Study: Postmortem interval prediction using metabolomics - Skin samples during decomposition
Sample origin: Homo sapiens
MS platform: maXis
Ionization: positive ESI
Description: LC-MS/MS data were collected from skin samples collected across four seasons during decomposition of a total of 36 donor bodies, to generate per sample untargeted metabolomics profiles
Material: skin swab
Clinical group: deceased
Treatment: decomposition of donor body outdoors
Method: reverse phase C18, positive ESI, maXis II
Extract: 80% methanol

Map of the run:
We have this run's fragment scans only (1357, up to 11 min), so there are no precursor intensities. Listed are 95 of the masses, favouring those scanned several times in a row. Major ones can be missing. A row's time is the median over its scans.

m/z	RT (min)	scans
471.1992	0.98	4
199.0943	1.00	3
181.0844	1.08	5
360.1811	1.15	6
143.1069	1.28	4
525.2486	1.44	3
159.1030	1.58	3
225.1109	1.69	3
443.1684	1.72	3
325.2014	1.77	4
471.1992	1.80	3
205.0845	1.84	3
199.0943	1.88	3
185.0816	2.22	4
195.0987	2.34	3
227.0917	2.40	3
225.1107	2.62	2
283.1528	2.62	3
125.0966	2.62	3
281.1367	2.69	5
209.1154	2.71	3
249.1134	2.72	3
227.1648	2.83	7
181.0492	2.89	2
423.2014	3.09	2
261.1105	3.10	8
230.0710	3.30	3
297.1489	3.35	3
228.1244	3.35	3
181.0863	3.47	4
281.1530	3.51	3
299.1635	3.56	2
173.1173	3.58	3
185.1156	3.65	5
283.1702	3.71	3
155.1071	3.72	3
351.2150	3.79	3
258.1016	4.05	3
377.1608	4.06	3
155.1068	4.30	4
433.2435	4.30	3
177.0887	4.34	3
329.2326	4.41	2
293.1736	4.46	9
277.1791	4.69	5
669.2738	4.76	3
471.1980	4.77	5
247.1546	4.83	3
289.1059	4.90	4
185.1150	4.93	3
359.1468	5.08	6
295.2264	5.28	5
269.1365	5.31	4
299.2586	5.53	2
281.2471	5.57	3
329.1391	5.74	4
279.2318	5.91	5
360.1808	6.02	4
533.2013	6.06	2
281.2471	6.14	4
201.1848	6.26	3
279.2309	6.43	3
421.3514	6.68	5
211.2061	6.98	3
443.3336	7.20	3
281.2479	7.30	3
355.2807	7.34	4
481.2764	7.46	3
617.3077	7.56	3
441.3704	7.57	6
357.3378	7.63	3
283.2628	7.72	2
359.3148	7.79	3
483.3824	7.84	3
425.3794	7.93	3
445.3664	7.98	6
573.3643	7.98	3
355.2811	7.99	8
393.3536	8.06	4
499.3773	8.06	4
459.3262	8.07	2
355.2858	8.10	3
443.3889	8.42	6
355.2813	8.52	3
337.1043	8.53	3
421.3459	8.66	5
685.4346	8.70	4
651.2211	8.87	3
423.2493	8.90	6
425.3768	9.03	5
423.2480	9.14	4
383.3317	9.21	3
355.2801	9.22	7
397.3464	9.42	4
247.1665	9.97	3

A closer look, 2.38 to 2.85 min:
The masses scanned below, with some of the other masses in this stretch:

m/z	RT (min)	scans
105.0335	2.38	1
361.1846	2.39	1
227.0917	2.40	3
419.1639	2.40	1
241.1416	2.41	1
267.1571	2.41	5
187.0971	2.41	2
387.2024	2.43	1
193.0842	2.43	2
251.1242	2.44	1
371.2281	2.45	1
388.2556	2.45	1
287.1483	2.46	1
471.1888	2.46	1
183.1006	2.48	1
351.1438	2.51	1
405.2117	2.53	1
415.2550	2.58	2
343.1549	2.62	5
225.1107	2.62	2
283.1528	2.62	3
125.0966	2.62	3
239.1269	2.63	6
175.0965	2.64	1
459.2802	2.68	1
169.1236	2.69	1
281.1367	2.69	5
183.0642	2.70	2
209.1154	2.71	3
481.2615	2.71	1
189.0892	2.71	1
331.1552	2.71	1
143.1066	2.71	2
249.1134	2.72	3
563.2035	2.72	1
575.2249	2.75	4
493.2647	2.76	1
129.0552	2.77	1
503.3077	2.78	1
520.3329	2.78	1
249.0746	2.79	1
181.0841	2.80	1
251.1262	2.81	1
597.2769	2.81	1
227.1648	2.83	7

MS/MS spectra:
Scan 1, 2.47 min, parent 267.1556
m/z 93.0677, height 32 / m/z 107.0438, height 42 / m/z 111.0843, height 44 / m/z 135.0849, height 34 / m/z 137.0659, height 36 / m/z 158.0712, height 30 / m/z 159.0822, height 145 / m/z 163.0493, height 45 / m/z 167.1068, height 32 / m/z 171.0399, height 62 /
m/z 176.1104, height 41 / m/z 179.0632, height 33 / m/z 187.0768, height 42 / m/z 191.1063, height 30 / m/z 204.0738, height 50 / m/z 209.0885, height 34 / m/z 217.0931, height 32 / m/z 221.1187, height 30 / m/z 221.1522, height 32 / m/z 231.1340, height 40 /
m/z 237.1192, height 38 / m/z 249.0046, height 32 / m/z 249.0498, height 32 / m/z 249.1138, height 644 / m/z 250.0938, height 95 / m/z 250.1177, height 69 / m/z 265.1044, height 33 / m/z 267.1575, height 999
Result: Tentative composition C15H23O4+. This scan alone may not settle the call.

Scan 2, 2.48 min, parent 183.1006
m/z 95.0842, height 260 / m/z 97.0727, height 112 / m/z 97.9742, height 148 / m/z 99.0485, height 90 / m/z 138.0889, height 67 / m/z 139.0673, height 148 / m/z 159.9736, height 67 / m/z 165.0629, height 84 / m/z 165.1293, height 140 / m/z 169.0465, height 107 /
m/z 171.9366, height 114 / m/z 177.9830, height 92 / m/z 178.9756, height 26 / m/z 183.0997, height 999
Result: Tentative composition C10H15O3+. This scan alone may not settle the call.

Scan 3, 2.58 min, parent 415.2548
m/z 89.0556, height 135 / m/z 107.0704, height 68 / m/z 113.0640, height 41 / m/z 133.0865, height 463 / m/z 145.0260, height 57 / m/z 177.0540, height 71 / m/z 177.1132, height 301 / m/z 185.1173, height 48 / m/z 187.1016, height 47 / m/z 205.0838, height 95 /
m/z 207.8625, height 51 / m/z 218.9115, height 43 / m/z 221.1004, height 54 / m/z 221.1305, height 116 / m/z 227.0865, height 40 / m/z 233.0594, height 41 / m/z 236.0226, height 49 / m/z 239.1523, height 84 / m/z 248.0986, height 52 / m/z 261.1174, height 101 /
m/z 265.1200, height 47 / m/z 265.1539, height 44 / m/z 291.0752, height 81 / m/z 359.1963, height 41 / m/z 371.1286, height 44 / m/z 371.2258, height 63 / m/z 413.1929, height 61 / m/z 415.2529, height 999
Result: Likely Nonaethylene glycol, OCCOCCOCCOCCOCCOCCOCCOCCOCCO (C18H38O10, [M+H]+).
Peaks: 107.0704: C4H11O3+ (piece *OCCOCCO) | 133.0865: C6H13O3+ (piece *CCOCCOCCO) | 177.0540: C10H9O3+ | 177.1132: C8H17O4+ (piece *CCOCCOCCOCCO) | 185.1173: C10H17O3+ | 205.0838: C12H13O3+ | 221.1004: C9H17O6+ | 221.1305: C17H17+ | 371.2258: C16H35O9+ (C2H4O lost) | 415.2529: C18H39O10+ precursor
Structure candidates for C18H38O10 [M+H]+, most likely first: 75% Nonaethylene glycol, OCCOCCOCCOCCOCCOCCOCCOCCOCCO | 25% other

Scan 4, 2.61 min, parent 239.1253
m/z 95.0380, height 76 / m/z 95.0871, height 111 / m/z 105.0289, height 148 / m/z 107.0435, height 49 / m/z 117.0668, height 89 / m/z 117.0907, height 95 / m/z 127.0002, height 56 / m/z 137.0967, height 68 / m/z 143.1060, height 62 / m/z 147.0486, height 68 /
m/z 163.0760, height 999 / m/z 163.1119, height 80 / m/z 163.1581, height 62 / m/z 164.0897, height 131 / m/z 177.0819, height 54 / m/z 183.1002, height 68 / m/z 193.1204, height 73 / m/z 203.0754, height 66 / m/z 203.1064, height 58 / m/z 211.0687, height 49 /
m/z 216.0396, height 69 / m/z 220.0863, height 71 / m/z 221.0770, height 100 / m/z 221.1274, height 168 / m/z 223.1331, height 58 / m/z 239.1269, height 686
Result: Ion C13H19O4+, likely [M+H]+ of C13H18O4; structure open. Class: Benzene and substituted derivatives. This scan alone may not settle the call.
Peaks: 95.0871: C7H11+ | 117.0907: C6H13O2+ | 137.0967: C9H13O+ | 143.1060: C8H15O2+ (C5H4O2 lost) | 163.0760: C10H11O2+ (C3H8O2 lost) | 163.1119: C11H15O+ (C2H4O3 lost) | 183.1002: C10H15O3+ (C3H4O lost) | 193.1204: C12H17O2+ (CH2O2 lost) | 203.1064: C13H15O2+ (2 H2O lost) | 239.1269: C13H19O4+ precursor

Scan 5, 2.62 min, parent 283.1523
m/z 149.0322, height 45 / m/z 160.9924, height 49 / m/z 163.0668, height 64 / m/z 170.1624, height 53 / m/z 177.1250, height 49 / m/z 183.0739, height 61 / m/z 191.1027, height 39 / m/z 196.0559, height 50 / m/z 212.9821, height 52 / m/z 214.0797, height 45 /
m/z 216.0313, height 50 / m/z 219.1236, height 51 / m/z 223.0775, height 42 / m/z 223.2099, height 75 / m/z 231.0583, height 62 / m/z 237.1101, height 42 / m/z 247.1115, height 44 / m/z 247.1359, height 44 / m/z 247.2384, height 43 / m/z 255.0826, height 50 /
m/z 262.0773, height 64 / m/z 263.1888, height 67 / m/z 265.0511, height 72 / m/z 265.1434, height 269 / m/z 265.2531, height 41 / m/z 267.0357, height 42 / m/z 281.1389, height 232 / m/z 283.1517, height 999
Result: Tentative composition C15H23O5+. This scan alone may not settle the call.

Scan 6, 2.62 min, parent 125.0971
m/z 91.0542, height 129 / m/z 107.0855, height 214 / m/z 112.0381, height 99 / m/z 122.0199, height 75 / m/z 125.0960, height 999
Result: Tentative composition C8H13O+. This scan alone may not settle the call.
Peaks: 91.0542: C7H7+ | 107.0855: C8H11+ (H2O lost) | 125.0960: C8H13O+ precursor

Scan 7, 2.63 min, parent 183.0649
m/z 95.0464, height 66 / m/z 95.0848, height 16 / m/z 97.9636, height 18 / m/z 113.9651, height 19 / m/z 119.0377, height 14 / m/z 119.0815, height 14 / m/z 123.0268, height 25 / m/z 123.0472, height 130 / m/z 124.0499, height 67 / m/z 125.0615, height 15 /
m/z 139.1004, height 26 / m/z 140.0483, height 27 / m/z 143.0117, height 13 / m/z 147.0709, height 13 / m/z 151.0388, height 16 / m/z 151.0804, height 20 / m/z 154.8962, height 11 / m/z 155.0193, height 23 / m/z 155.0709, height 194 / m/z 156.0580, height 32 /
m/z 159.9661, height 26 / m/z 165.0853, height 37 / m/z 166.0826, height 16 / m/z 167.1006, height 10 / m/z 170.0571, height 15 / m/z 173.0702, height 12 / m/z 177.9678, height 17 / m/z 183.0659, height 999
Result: Ion C9H11O4+, likely [M+H]+ of C9H10O4; structure open.

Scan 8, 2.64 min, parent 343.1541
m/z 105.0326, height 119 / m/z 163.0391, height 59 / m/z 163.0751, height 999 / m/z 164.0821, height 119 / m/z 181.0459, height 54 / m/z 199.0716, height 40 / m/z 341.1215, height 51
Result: [M+H]+ of C20H22O5; probably Di(propylene glycol) dibenzoate, CC(COCC(C)OC(=O)c1ccccc1)OC(=O)c1ccccc1 or a near isomer. This scan alone may not settle the call.
Peaks: 105.0326: C7H5O+ | 163.0391: C9H7O3+ | 163.0751: C10H11O2+
Structure candidates for C20H22O5 [M+H]+, most likely first: 42% Di(propylene glycol) dibenzoate, CC(COCC(C)OC(=O)c1ccccc1)OC(=O)c1ccccc1 | 5% 2-(2-benzoyloxypropoxy)propyl benzoate, CC(COC(=O)c1ccccc1)OCC(C)OC(=O)c1ccccc1 | 53% other

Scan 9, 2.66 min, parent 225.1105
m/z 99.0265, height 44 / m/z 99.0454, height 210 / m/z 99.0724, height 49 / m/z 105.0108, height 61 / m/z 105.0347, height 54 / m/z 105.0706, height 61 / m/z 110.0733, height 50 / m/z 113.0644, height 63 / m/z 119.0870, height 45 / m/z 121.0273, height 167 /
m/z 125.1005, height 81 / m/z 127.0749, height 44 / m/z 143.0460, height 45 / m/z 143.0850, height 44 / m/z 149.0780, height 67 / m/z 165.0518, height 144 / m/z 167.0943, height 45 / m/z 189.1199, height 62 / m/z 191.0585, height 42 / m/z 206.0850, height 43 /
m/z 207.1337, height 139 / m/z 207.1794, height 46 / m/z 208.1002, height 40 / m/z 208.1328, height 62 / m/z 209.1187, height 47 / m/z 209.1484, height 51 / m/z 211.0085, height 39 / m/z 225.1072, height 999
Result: Low-mass fragments fit 105.0706 C8H9+. No confident formula. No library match.

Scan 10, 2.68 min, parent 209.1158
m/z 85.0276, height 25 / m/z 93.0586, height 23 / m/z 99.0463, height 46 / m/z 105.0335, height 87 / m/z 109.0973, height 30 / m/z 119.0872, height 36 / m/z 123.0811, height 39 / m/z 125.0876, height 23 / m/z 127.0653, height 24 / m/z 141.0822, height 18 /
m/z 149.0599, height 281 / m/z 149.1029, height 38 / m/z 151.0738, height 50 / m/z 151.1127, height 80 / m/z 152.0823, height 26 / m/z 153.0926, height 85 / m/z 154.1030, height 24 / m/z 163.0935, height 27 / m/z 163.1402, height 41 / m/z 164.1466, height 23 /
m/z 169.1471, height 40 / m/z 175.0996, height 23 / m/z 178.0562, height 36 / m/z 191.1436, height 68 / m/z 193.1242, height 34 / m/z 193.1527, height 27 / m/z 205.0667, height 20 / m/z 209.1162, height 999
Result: Tentative composition C12H17O3+.
Peaks: 85.0276: C4H5O2+ | 105.0335: C7H5O+ | 119.0872: C9H11+ (C3H6O3 lost) | 123.0811: C8H11O+ (C4H6O2 lost) | 149.0599: C9H9O2+ (C3H8O lost) | 151.0738: C9H11O2+ (C3H6O lost) | 151.1127: C10H15O+ (C2H2O2 lost) | 153.0926: C9H13O2+ (C3H4O lost) | 209.1162: C12H17O3+ precursor
Structure candidates for C12H16O3 [M+H]+, most likely first: 15% 2-propan-2-yloxyethyl benzoate, CC(C)OCCOC(=O)c1ccccc1 | 85% other

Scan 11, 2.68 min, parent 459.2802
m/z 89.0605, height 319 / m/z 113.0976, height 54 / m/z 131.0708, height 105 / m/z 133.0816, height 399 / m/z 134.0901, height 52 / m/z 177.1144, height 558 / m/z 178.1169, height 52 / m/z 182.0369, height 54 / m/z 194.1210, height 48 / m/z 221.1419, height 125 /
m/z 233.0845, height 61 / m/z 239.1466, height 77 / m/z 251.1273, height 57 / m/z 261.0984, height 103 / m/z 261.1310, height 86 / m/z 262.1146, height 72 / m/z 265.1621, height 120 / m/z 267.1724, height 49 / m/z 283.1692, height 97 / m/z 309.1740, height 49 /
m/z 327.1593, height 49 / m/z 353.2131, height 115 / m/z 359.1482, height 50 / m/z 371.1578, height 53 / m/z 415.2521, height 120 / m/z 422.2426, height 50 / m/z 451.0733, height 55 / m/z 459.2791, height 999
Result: Ion formula C20H43O11+; adduct and structure open.

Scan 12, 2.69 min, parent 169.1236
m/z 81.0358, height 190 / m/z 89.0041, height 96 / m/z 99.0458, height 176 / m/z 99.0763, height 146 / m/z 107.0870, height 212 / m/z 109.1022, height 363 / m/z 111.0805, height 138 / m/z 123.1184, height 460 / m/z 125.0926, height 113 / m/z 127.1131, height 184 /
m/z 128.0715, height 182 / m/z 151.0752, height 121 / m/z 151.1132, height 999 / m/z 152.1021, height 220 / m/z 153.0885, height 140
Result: Precursor loses H2O to 151.1132, C2H2O to 127.1131, CH2O2 to 123.1184, C2H4O2 to 109.1022. Low-mass fragments fit 151.1132 C10H15O+, 123.1184 C9H15+, 109.1022 C8H13+, 107.0870 C8H11+, 99.0458 C5H7O2+. No confident formula. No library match.

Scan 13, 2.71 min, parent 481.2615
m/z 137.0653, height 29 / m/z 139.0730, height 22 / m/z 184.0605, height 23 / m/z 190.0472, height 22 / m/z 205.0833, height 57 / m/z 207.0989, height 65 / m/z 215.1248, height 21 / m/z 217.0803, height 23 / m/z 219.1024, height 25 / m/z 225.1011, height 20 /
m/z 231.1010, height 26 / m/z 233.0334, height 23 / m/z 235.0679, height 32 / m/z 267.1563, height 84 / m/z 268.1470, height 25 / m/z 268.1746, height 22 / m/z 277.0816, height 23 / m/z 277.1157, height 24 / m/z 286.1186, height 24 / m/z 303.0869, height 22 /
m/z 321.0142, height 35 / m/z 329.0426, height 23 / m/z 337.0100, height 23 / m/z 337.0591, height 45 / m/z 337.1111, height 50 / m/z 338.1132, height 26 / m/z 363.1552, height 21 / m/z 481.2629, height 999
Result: Tentative composition C20H42NaO11+. This ion alone may not settle the call.

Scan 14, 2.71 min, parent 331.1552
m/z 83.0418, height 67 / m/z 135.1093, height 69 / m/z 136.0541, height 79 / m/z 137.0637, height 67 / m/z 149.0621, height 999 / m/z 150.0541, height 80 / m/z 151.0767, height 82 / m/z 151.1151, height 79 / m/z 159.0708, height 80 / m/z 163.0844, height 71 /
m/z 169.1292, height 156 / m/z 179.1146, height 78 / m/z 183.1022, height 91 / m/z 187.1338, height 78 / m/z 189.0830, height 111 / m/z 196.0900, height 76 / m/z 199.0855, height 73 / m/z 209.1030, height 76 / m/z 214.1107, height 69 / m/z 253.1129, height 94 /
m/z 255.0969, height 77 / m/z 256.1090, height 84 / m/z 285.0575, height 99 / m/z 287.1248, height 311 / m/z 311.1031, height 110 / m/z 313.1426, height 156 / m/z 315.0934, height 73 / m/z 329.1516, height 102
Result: Tentative composition C19H23O5+. This scan alone may not settle the call. Some main peaks are unassigned, so the spectrum may be mixed.

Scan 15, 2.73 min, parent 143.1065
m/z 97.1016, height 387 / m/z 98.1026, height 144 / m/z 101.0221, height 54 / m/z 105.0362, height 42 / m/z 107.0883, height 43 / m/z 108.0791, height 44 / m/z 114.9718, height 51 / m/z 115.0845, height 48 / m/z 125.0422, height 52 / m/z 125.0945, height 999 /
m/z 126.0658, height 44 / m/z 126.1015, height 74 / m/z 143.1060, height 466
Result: Ion C8H15O2+, likely [M+H]+ of C8H14O2; structure open. This scan alone may not settle the call.
Peaks: 97.1016: C7H13+ (CH2O2 lost) | 125.0945: C8H13O+ (H2O lost) | 143.1060: C8H15O2+ precursor
Structure candidates for C8H14O2 [M+H]+, most likely first: 13% gamma-Octanolactone, CCCCC1CCC(=O)O1 | 3% 2,4-dimethyl-5-oxohexanal, CC(=O)C(C)CC(C)C=O | 84% other

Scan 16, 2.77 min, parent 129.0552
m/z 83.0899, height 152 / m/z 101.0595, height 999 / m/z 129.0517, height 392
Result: Ion C6H9O3+, likely [M+H]+ of C6H8O3; structure open.
Peaks: 101.0595: C5H9O2+ (CO lost)
Structure candidates for C6H8O3 [M+H]+, most likely first: 15% Furaneol, CC1=C(O)C(=O)C(C)O1 | 9% 4,4-dimethyl-5-methylidenedioxolan-3-one, C=C1OOC(=O)C1(C)C | 76% other

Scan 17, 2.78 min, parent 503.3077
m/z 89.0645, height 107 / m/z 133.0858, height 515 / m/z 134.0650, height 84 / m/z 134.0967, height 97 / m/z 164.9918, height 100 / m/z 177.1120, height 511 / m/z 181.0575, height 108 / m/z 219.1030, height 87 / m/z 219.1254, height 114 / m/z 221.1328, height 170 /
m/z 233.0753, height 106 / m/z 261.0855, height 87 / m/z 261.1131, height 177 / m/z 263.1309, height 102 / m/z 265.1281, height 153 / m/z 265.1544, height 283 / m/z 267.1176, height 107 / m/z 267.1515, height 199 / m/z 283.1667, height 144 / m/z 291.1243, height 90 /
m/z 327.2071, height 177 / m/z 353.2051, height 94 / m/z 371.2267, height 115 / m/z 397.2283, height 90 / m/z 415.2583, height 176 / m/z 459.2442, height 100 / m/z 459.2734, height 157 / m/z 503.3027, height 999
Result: Likely undecaethylene glycol, OCCOCCOCCOCCOCCOCCOCCOCCOCCOCCOCCO (C22H46O12, [M+H]+).

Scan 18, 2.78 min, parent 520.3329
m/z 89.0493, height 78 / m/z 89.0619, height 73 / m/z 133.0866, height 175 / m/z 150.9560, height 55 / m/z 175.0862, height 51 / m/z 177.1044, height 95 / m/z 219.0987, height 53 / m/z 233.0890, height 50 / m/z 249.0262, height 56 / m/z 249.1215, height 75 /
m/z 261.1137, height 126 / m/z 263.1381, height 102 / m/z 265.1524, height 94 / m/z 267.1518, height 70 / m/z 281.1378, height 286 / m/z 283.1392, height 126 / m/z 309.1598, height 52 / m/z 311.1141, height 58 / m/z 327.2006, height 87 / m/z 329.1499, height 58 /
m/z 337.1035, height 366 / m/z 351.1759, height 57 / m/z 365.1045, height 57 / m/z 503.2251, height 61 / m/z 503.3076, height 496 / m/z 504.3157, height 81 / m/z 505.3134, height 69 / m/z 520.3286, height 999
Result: Appears at about the same time as scan 17, and the two masses fit one molecule, C22H46O12, as [M+H]+ there and [M+NH4]+ here. The ion is then C22H50NO12+.
Peaks: 133.0866: C6H13O3+ | 261.1137: C15H17O4+ | 281.1378: C15H21O5+ | 283.1392: C11H23O8+ | 327.2006: C14H31O8+ | 503.3076: C22H47O12+ (NH3 lost) | 520.3286: C22H50NO12+ precursor

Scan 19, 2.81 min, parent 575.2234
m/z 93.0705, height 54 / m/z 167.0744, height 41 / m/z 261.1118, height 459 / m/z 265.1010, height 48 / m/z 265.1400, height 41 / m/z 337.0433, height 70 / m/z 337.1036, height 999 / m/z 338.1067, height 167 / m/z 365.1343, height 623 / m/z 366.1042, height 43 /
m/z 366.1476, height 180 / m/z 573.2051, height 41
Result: Ion C31H36NaO9+, likely [M+Na]+ of C31H36O9; structure open.
Peaks: 93.0705: C7H9+ | 265.1400: C13H22NaO4+ | 365.1343: C20H22NaO5+

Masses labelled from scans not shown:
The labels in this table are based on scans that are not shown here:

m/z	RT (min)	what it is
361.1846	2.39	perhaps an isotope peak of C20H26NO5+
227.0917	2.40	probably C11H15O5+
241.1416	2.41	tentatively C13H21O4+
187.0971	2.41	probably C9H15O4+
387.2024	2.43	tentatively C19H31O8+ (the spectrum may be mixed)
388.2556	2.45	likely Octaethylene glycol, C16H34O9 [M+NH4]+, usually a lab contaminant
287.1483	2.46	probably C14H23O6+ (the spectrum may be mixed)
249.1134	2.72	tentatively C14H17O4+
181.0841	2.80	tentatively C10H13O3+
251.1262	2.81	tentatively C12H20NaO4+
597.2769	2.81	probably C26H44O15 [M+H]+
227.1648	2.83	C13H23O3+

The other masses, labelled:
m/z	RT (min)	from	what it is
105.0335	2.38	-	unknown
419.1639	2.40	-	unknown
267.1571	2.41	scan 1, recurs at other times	tentatively C15H23O4+ (perhaps background, or a peak's tail)
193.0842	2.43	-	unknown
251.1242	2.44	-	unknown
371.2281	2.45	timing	probably [M+H]+ of the molecule that gives 388.2556 (likely Octaethylene glycol), usually a lab contaminant
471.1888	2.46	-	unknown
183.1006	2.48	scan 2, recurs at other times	tentatively C10H15O3+ (perhaps background, or a peak's tail)
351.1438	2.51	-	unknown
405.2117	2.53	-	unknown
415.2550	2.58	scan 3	likely Nonaethylene glycol, C18H38O10 [M+H]+, usually a lab contaminant
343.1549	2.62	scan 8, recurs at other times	likely Di(propylene glycol) dibenzoate or an isomer, C20H22O5 [M+H]+, usually a lab contaminant (perhaps background, or a peak's tail)
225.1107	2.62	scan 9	unknown
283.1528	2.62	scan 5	tentatively C15H23O5+
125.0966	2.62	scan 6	tentatively C8H13O+
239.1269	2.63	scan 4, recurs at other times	probably C13H18O4 [M+H]+ (perhaps background, or a peak's tail)
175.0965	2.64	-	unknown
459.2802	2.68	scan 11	probably C20H43O11+, in a PEG-type series, so probably a contaminant
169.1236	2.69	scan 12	unknown
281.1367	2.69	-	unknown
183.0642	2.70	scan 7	probably C9H10O4 [M+H]+
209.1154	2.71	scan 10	tentatively C12H17O3+
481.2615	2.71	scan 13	tentatively C20H42NaO11+
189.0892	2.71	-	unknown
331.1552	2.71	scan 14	tentatively C19H23O5+ (the spectrum may be mixed)
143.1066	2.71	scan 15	probably C8H14O2 [M+H]+
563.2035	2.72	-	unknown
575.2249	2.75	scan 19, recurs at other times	probably C31H36O9 [M+Na]+ (perhaps background, or a peak's tail)
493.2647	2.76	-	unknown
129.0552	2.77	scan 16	probably C6H8O3 [M+H]+
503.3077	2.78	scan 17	likely undecaethylene glycol, C22H46O12 [M+H]+, usually a lab contaminant
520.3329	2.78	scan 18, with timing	probably [M+NH4]+ of the molecule that gives 503.3077 (likely undecaethylene glycol), usually a lab contaminant
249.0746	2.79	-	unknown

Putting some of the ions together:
- At 2.45 min, 2 masses probably come from one molecule, likely Octaethylene glycol (C16H34O9), usually a lab contaminant: 388.2556 [M+NH4]+ and 371.2281 [M+H]+.
- At 2.78 min, 2 masses probably come from one molecule, likely undecaethylene glycol (C22H46O12), usually a lab contaminant: 503.3077 [M+H]+ and 520.3329 [M+NH4]+.